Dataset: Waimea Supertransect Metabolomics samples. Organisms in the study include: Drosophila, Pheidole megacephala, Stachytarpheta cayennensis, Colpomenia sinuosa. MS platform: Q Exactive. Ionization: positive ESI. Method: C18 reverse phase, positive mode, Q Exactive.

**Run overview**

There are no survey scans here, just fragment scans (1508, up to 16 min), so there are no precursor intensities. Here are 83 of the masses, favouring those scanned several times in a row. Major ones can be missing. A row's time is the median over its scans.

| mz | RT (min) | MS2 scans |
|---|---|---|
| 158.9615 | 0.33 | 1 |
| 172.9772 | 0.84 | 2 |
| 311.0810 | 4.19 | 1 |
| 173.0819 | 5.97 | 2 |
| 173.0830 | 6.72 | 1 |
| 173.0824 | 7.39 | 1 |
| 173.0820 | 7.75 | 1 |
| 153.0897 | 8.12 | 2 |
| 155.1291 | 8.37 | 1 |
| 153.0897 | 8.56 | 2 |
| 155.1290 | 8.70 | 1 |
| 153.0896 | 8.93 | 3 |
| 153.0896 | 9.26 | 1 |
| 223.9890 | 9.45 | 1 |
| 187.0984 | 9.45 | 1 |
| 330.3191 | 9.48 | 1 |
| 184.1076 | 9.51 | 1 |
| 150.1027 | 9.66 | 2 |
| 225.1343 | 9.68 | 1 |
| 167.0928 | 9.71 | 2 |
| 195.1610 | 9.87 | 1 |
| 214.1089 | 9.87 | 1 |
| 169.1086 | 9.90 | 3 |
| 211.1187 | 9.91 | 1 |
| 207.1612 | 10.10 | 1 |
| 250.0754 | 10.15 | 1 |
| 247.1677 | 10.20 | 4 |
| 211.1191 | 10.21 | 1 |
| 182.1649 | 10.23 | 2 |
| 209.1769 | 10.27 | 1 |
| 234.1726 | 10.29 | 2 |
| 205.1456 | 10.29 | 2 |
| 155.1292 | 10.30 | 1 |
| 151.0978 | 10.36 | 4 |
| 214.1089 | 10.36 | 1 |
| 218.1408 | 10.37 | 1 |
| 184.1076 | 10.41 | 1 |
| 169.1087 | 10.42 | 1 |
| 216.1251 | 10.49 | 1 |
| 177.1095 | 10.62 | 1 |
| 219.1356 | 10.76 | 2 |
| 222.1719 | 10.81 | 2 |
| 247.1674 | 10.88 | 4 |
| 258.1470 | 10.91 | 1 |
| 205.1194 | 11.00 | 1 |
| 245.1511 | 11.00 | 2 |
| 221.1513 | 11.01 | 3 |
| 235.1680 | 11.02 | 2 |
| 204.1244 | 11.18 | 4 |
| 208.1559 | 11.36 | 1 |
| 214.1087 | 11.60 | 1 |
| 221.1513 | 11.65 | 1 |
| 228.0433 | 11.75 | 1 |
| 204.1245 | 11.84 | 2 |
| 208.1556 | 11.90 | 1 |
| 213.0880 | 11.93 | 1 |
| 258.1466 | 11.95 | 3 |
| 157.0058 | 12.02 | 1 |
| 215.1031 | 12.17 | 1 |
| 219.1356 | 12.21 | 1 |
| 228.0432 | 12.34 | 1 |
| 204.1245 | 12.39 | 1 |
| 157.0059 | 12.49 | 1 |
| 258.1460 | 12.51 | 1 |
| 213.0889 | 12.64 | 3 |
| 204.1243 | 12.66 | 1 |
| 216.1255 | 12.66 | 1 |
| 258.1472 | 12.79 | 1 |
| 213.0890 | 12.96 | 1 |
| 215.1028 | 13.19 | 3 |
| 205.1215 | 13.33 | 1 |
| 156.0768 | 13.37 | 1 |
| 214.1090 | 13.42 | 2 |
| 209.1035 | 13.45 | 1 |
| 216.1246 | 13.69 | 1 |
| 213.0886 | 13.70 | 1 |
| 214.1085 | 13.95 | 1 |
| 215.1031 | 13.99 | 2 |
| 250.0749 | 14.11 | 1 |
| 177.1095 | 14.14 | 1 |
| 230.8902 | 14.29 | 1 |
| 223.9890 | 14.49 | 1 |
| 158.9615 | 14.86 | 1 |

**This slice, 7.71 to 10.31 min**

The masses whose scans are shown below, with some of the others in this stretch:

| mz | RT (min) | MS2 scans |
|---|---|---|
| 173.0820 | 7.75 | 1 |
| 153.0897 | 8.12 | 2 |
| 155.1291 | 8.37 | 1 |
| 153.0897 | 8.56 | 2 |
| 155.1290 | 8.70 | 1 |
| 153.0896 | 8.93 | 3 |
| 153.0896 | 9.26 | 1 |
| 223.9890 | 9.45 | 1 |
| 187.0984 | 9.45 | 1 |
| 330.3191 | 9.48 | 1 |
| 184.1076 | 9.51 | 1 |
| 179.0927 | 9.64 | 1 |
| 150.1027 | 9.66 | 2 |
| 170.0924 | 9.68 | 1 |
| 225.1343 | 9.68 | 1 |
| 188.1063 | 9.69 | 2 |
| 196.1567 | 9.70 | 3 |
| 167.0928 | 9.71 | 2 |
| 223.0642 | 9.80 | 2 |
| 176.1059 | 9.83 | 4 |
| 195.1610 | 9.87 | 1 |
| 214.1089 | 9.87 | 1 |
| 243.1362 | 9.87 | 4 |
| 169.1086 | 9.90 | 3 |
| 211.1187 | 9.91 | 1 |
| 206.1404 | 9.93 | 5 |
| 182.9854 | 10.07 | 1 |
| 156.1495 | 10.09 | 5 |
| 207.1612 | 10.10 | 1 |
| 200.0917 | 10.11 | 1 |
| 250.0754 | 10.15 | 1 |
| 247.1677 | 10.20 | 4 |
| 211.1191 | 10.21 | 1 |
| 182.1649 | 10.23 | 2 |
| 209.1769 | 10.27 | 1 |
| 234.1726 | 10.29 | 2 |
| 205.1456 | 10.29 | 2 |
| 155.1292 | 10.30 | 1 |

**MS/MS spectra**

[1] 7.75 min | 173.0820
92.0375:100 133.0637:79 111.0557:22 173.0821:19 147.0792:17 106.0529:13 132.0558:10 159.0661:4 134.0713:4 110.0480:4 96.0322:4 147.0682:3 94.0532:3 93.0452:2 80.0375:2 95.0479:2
Formula C9H8N4 ([M+H]+), rings plus double bonds: 8. No structure assigned.
Peaks: 173.0821 C9H9N4+ (precursor) | 159.0661 C8H7N4+ loss of CH2 | 147.0792 C8H9N3+• | 133.0637 C7H7N3+• | 132.0558 C7H6N3+ loss of C2H3N | 106.0529 C6H6N2+• | 92.0375 C5H4N2+•

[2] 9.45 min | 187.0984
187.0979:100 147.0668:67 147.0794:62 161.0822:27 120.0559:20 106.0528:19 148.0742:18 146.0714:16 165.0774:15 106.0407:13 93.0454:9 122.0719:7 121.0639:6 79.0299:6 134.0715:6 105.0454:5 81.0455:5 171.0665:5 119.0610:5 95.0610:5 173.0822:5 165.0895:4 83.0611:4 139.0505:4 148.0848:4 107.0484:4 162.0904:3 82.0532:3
Tentative composition C10H11N4+.
Peaks: 187.0979 C10H11N4+ (precursor) | 173.0822 C9H9N4+ loss of CH2 | 171.0665 C9H7N4+ loss of CH4 | 161.0822 C8H9N4+ loss of C2H2 | 148.0742 C7H8N4+• | 147.0794 C8H9N3+• | 147.0668 C7H7N4+ loss of C3H4 | 146.0714 C8H8N3+ loss of C2H3N | 119.0610 C7H7N2+ loss of C3H4N2 | 106.0528 C6H6N2+• | 106.0407 C5H4N3+ loss of C5H7N | 105.0454 C6H5N2+ loss of C4H6N2 | 95.0610 C5H7N2+ loss of C5H4N2 | 93.0454 C5H5N2+ loss of C5H6N2 | 83.0611 C4H7N2+ | 81.0455 C4H5N2+ | 79.0299 C4H3N2+

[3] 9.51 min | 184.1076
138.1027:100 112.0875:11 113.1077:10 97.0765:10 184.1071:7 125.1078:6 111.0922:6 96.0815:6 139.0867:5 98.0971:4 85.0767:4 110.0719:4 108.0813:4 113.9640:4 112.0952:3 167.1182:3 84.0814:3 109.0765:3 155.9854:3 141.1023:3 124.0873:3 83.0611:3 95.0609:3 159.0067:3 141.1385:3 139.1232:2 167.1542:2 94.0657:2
Likely formula C8H13N3O2 ([M+H]+, ion C8H14N3O2+).
Possible structures for C8H13N3O2 [M+H]+ (probability): 0.15 2-[2-(1H-imidazol-5-yl)ethylamino]propanoic acid, CC(NCCc1cnc[nH]1)C(=O)O | 0.03 2-(dimethylamino)-3-(1H-imidazol-5-yl)propanoic acid, CN(C)C(Cc1cnc[nH]1)C(=O)O | 0.03 2-(ethylamino)-3-(1H-imidazol-5-yl)propanoic acid, CCNC(Cc1cnc[nH]1)C(=O)O | 0.79 other
Peaks: 184.1071 C8H14N3O2+ (precursor) | 139.0867 C7H11N2O+ loss of CH3NO | 138.1027 C7H12N3+ loss of CH2O2 | 125.1078 C7H13N2+ loss of CHNO2 | 113.1077 C6H13N2+ loss of C2HNO2 | 112.0875 C5H10N3+ loss of C3H4O2 | 111.0922 C6H11N2+ loss of C2H3NO2 | 98.0971 C6H12N+ loss of C2H2N2O2 | 97.0765 C5H9N2+ loss of C3H5NO2 | 96.0815 C6H10N+ loss of C2H4N2O2

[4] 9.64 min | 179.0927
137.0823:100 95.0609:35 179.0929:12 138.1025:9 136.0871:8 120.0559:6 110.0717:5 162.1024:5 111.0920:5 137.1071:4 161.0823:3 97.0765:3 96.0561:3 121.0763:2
Likely formula C8H10N4O ([M+H]+, ion C8H11N4O+).
Possible structures for C8H10N4O [M+H]+ (probability): 0.11 CC(=O)Nc1c(C#N)c(C)nn1C (in silico) | 0.89 other
Peaks: 179.0929 C8H11N4O+ (precursor) | 111.0920 C6H11N2+ loss of C2N2O | 110.0717 C5H8N3+ loss of C3H3NO | 95.0609 C5H7N2+ loss of C3H4N2O

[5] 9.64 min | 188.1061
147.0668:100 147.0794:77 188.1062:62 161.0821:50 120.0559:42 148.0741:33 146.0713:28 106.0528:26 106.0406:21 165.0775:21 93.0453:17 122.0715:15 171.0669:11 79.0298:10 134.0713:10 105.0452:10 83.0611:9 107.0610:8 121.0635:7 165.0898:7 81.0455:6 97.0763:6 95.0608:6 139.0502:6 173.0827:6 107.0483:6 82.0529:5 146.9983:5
By mass alone: 146.0713 C8H8N3+.

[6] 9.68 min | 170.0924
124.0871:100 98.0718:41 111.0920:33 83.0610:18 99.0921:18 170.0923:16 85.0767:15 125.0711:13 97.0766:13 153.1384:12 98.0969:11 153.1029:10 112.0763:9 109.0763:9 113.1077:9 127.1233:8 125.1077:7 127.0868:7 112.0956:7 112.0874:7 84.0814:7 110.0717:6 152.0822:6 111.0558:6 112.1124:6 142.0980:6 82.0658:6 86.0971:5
Likely formula C7H11N3O2 ([M+H]+, ion C7H12N3O2+).
Peaks: 170.0923 C7H12N3O2+ (precursor) | 152.0822 C7H10N3O+ loss of H2O | 142.0980 C6H12N3O+ loss of CO | 127.0868 C6H11N2O+ loss of HNCO | 125.0711 C6H9N2O+ loss of CH3NO | 112.0874 C5H10N3+ loss of C2H2O2 | 112.0763 C6H10NO+ loss of CH2N2O | 111.0920 C6H11N2+ loss of CHNO2 | 111.0558 C5H7N2O+ loss of C2H5NO | 110.0717 C5H8N3+ loss of C2H4O2 | 109.0763 C6H9N2+ loss of CH3NO2 | 99.0921 C5H11N2+ loss of C2HNO2 | 98.0969 C6H12N+ loss of CN2O2 | 98.0718 C4H8N3+ loss of C3H4O2 | 97.0766 C5H9N2+ loss of C2H3NO2 | 86.0971 C5H12N+ loss of C2N2O2 | 85.0767 C4H9N2+ loss of C3H3NO2 | 84.0814 C5H10N+ loss of C2H2N2O2 | 83.0610 C4H7N2+ loss of C3H5NO2 | 82.0658 C5H8N+ loss of C2H4N2O2

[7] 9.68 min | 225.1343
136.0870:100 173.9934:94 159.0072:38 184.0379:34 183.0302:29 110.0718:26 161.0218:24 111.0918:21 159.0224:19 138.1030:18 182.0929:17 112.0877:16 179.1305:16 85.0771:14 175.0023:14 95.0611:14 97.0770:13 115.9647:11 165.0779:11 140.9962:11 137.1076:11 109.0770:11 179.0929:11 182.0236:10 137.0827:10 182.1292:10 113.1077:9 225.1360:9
Losses from the precursor: CH2O2 to 179.1305, C2H6O to 179.0929. By mass alone: 137.1076 C8H13N2+, 113.1077 C6H13N2+, 111.0918 C6H11N2+, 109.0770 C6H9N2+, 97.0770 C5H9N2+, 95.0611 C5H7N2+, 85.0771 C4H9N2+.

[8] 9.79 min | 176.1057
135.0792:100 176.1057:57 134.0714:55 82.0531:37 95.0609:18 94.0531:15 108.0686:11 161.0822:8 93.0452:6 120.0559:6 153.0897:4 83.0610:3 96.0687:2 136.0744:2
No confident match or formula.

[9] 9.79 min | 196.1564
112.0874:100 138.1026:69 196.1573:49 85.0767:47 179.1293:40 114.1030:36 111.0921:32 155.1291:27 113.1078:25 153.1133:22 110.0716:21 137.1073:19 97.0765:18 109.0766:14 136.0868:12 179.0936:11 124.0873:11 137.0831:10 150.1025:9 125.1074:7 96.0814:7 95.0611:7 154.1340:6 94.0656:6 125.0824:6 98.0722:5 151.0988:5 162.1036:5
Ion formula C9H18N5+; adduct and structure open.
Peaks: 196.1573 C9H18N5+ (precursor) | 179.1293 C9H15N4+ loss of NH3 | 155.1291 C7H15N4+ loss of C2H3N | 154.1340 C8H16N3+ loss of CH2N2 | 153.1133 C7H13N4+ loss of C2H5N | 151.0988 C7H11N4+ loss of C2H7N | 150.1025 C8H12N3+ loss of CH6N2 | 138.1026 C7H12N3+ loss of C2H6N2 | 137.1073 C8H13N2+ loss of CH5N3 | 125.1074 C7H13N2+ loss of C2H5N3 | 125.0824 C5H9N4+ loss of C4H9N | 114.1030 C5H12N3+ loss of C4H6N2 | 113.1078 C6H13N2+ loss of C3H5N3 | 112.0874 C5H10N3+ loss of C4H8N2 | 111.0921 C6H11N2+ loss of C3H7N3 | 110.0716 C5H8N3+ loss of C4H10N2 | 109.0766 C6H9N2+ loss of C3H9N3 | 98.0722 C4H8N3+ loss of C5H10N2 | 97.0765 C5H9N2+ loss of C4H9N3 | 96.0814 C6H10N+ | 95.0611 C5H7N2+ | 94.0656 C6H8N+ | 85.0767 C4H9N2+

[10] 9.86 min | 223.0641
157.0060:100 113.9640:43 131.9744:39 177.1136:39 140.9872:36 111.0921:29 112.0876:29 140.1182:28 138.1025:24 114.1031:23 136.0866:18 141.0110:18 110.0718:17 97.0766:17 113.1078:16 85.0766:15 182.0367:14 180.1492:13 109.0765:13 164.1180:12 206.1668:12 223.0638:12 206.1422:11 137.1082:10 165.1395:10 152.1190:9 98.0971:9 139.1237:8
Reads as iron adduct ion (FeC8H18NONa+).

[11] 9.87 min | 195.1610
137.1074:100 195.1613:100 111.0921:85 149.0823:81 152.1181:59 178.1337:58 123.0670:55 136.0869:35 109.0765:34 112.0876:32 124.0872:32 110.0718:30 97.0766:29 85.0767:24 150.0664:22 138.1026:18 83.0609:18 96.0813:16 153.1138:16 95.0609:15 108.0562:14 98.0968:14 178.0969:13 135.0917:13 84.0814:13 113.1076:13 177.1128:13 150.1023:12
Likely formula C10H18N4 ([M+H]+, ion C10H19N4+).
Peaks: 195.1613 C10H19N4+ (precursor) | 178.1337 C10H16N3+ loss of NH3 | 153.1138 C7H13N4+ loss of C3H6 | 152.1181 C8H14N3+ loss of C2H5N | 150.1023 C8H12N3+ loss of C2H7N | 138.1026 C7H12N3+ loss of C3H7N | 137.1074 C8H13N2+ loss of C2H6N2 | 135.0917 C8H11N2+ loss of C2H8N2 | 123.0670 C5H7N4+ loss of C5H12 | 113.1076 C6H13N2+ loss of C4H6N2 | 112.0876 C5H10N3+ loss of C5H9N | 111.0921 C6H11N2+ loss of C4H8N2 | 110.0718 C5H8N3+ loss of C5H11N | 109.0765 C6H9N2+ loss of C4H10N2 | 108.0562 C5H6N3+ loss of C5H13N | 98.0968 C6H12N+ loss of C4H7N3 | 97.0766 C5H9N2+ loss of C5H10N2 | 96.0813 C6H10N+ loss of C4H9N3 | 95.0609 C5H7N2+ | 85.0767 C4H9N2+ | 84.0814 C5H10N+ | 83.0609 C4H7N2+

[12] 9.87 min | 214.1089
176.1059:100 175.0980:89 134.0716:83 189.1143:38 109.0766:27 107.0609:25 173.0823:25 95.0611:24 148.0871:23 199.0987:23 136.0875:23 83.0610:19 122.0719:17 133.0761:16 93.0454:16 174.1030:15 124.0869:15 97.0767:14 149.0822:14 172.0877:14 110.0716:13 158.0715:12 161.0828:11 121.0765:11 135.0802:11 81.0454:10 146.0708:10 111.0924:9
Tentative composition C11H12N5+. This spectrum alone may not be enough to confirm it.
Peaks: 175.0980 C9H11N4+ loss of C2HN | 174.1030 C10H12N3+ loss of CN2 | 173.0823 C9H9N4+ loss of C2H3N | 172.0877 C10H10N3+ loss of CH2N2 | 161.0828 C8H9N4+ loss of C3H3N | 158.0715 C9H8N3+ loss of C2H4N2 | 149.0822 C7H9N4+ loss of C4H3N | 148.0871 C8H10N3+ loss of C3H2N2 | 146.0708 C8H8N3+ loss of C3H4N2 | 135.0802 C7H9N3+• | 133.0761 C8H9N2+ loss of C3H3N3 | 121.0765 C7H9N2+ loss of C4H3N3 | 110.0716 C5H8N3+ | 109.0766 C6H9N2+ | 107.0609 C6H7N2+ | 97.0767 C5H9N2+ | 95.0611 C5H7N2+ | 93.0454 C5H5N2+ | 83.0610 C4H7N2+ | 81.0454 C4H5N2+

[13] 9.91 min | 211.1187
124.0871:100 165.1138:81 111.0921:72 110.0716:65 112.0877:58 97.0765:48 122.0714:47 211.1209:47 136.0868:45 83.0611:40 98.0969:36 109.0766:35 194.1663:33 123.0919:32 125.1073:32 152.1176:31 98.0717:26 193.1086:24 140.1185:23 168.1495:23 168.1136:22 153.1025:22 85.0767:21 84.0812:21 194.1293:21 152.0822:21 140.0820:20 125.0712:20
Likely formula C9H14N4O2 ([M+H]+, ion C9H15N4O2+).
Peaks: 211.1209 C9H15N4O2+ (precursor) | 193.1086 C9H13N4O+ loss of H2O | 168.1136 C8H14N3O+ loss of HNCO | 165.1138 C8H13N4+ loss of CH2O2 | 153.1025 C8H13N2O+ loss of CH2N2O | 152.0822 C7H10N3O+ loss of C2H5NO | 140.1185 C7H14N3+ loss of C2HNO2 | 140.0820 C6H10N3O+ loss of C3H5NO | 125.1073 C7H13N2+ loss of C2H2N2O2 | 125.0712 C6H9N2O+ loss of C3H6N2O | 123.0919 C7H11N2+ loss of C2H4N2O2 | 112.0877 C5H10N3+ loss of C4H5NO2 | 111.0921 C6H11N2+ | 110.0716 C5H8N3+ | 109.0766 C6H9N2+ | 98.0969 C6H12N+ | 98.0717 C4H8N3+ | 97.0765 C5H9N2+ | 85.0767 C4H9N2+ | 84.0812 C5H10N+ | 83.0611 C4H7N2+

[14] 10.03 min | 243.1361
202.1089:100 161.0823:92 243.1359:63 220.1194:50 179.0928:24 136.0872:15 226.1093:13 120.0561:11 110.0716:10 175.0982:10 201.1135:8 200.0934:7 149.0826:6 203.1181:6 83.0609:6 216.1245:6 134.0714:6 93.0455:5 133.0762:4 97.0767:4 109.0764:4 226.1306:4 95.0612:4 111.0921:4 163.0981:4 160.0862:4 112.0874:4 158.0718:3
Tentative composition C12H15N6+. Another ion of the same compound would help confirm this.
Peaks: 243.1359 C12H15N6+ (precursor) | 226.1093 C12H12N5+ loss of NH3 | 216.1245 C11H14N5+ loss of HCN | 202.1089 C10H12N5+ loss of C2H3N | 201.1135 C11H13N4+ loss of CH2N2 | 200.0934 C10H10N5+ loss of C2H5N | 175.0982 C9H11N4+ loss of C3H4N2 | 161.0823 C8H9N4+ loss of C4H6N2 | 149.0826 C7H9N4+ loss of C5H6N2 | 133.0762 C8H9N2+ | 110.0716 C5H8N3+ | 109.0764 C6H9N2+ | 97.0767 C5H9N2+ | 93.0455 C5H5N2+ | 83.0609 C4H7N2+

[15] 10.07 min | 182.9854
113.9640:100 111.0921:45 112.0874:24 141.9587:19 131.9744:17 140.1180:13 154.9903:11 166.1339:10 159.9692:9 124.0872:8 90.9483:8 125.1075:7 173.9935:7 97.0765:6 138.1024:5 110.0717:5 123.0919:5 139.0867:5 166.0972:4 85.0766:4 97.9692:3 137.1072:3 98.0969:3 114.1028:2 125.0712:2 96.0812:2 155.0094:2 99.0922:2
Likely inorganic or metal-containing ion. This scan alone may not settle the call.

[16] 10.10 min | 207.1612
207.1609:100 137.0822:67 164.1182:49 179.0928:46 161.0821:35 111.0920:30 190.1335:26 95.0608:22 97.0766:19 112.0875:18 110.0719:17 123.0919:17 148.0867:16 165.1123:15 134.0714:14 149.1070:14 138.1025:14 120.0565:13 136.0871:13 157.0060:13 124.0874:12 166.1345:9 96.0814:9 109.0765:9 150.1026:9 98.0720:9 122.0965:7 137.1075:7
By mass alone: 164.1182 C9H14N3+, 150.1026 C8H12N3+, 149.1070 C9H13N2+, 148.0867 C8H10N3+, 138.1025 C7H12N3+, 137.1075 C8H13N2+, 123.0919 C7H11N2+, 122.0965 C8H12N+, 111.0920 C6H11N2+, 109.0765 C6H9N2+, 97.0766 C5H9N2+, 96.0814 C6H10N+, 95.0608 C5H7N2+.

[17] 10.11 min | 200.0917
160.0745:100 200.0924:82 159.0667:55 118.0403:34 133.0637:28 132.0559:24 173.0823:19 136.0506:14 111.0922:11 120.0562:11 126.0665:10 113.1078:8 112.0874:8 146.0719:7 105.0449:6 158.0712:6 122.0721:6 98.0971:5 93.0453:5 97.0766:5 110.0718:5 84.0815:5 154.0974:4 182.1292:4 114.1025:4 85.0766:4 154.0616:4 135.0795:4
Tentative composition C10H10N5+. This scan alone may not settle the call.
Peaks: 200.0924 C10H10N5+ (precursor) | 173.0823 C9H9N4+ loss of HCN | 160.0745 C8H8N4+• | 159.0667 C8H7N4+ loss of C2H3N | 158.0712 C9H8N3+ loss of CH2N2 | 146.0719 C8H8N3+ loss of C2H2N2 | 133.0637 C7H7N3+• | 132.0559 C7H6N3+ loss of C3H4N2 | 118.0403 C6H4N3+ loss of C4H6N2 | 105.0449 C6H5N2+ loss of C4H5N3 | 93.0453 C5H5N2+

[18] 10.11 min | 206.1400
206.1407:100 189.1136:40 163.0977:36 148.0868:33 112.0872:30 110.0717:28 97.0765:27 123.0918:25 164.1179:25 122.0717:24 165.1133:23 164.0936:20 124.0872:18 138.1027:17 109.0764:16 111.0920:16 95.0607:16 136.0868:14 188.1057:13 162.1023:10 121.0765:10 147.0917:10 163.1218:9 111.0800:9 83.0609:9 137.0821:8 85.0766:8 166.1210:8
Ion formula C10H16N5+; adduct and structure open. This scan alone may not settle the call.
Peaks: 206.1407 C10H16N5+ (precursor) | 189.1136 C10H13N4+ loss of NH3 | 188.1057 C10H12N4+• | 165.1133 C8H13N4+ loss of C2H3N | 164.1179 C9H14N3+ loss of CH2N2 | 164.0936 C7H10N5+ loss of C3H6 | 163.0977 C8H11N4+ loss of C2H5N | 162.1023 C9H12N3+ loss of CH4N2 | 148.0868 C8H10N3+ loss of C2H6N2 | 147.0917 C9H11N2+ loss of CH5N3 | 138.1027 C7H12N3+ loss of C3H4N2 | 123.0918 C7H11N2+ loss of C3H5N3 | 121.0765 C7H9N2+ loss of C3H7N3 | 112.0872 C5H10N3+ loss of C5H6N2 | 111.0920 C6H11N2+ loss of C4H5N3 | 110.0717 C5H8N3+ loss of C5H8N2 | 109.0764 C6H9N2+ loss of C4H7N3 | 97.0765 C5H9N2+ | 95.0607 C5H7N2+ | 85.0766 C4H9N2+ | 83.0609 C4H7N2+

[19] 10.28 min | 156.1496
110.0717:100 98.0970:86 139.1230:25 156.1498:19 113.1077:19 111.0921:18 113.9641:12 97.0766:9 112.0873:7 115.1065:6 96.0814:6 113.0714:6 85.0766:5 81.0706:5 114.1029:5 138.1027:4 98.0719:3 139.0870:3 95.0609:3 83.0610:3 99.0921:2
Likely formula C8H17N3 ([M+H]+, ion C8H18N3+).
Peaks: 156.1498 C8H18N3+ (precursor) | 139.1230 C8H15N2+ loss of NH3 | 114.1029 C5H12N3+ loss of C3H6 | 113.1077 C6H13N2+ loss of C2H5N | 112.0873 C5H10N3+ loss of C3H8 | 111.0921 C6H11N2+ loss of C2H7N | 98.0970 C6H12N+ loss of C2H6N2 | 97.0766 C5H9N2+ loss of C3H9N | 96.0814 C6H10N+ loss of C2H8N2 | 85.0766 C4H9N2+ loss of C4H9N | 81.0706 C6H9+ loss of C2H9N3

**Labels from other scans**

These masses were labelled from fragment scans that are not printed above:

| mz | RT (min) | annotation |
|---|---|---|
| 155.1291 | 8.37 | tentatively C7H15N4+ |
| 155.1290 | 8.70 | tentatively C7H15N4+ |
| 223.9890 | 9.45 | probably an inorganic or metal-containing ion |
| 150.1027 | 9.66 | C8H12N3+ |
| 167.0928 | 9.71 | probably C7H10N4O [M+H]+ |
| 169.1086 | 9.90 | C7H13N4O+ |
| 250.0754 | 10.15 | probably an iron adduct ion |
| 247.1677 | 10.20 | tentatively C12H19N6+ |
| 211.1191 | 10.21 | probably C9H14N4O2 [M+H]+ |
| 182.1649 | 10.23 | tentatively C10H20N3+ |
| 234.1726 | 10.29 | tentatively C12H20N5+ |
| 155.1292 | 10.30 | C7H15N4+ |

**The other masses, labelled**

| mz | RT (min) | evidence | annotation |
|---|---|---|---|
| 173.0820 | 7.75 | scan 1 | probably C9H8N4 [M+H]+ |
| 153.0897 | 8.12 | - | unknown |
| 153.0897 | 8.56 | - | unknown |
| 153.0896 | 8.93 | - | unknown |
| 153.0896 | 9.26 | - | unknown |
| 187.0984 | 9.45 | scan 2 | tentatively C10H11N4+ |
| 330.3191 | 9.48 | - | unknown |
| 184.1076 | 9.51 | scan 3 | probably C8H13N3O2 [M+H]+ |
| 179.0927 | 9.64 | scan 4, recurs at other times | probably C8H10N4O [M+H]+ (perhaps background, or a peak's tail) |
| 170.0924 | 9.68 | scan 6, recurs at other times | probably C7H11N3O2 [M+H]+ (perhaps background, or a peak's tail) |
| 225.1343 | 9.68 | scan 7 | unknown |
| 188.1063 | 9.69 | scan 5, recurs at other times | unknown (perhaps background, or a peak's tail) |
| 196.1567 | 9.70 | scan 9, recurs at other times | C9H18N5+ (perhaps background, or a peak's tail) |
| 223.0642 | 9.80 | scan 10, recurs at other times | probably an iron adduct ion (perhaps background, or a peak's tail) |
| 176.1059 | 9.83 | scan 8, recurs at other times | unknown (perhaps background, or a peak's tail) |
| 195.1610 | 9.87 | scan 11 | probably C10H18N4 [M+H]+ |
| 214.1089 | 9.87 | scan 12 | tentatively C11H12N5+ |
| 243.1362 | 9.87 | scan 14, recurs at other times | tentatively C12H15N6+ (perhaps background, or a peak's tail) |
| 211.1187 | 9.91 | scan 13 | probably C9H14N4O2 [M+H]+ |
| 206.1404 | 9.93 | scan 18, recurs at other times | probably C10H16N5+ (perhaps background, or a peak's tail) |
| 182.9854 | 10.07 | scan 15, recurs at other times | probably an inorganic or metal-containing ion (perhaps background, or a peak's tail) |
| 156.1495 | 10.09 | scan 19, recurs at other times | probably C8H17N3 [M+H]+ (perhaps background, or a peak's tail) |
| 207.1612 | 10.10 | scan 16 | unknown |
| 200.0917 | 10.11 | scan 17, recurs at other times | tentatively C10H10N5+ (perhaps background, or a peak's tail) |
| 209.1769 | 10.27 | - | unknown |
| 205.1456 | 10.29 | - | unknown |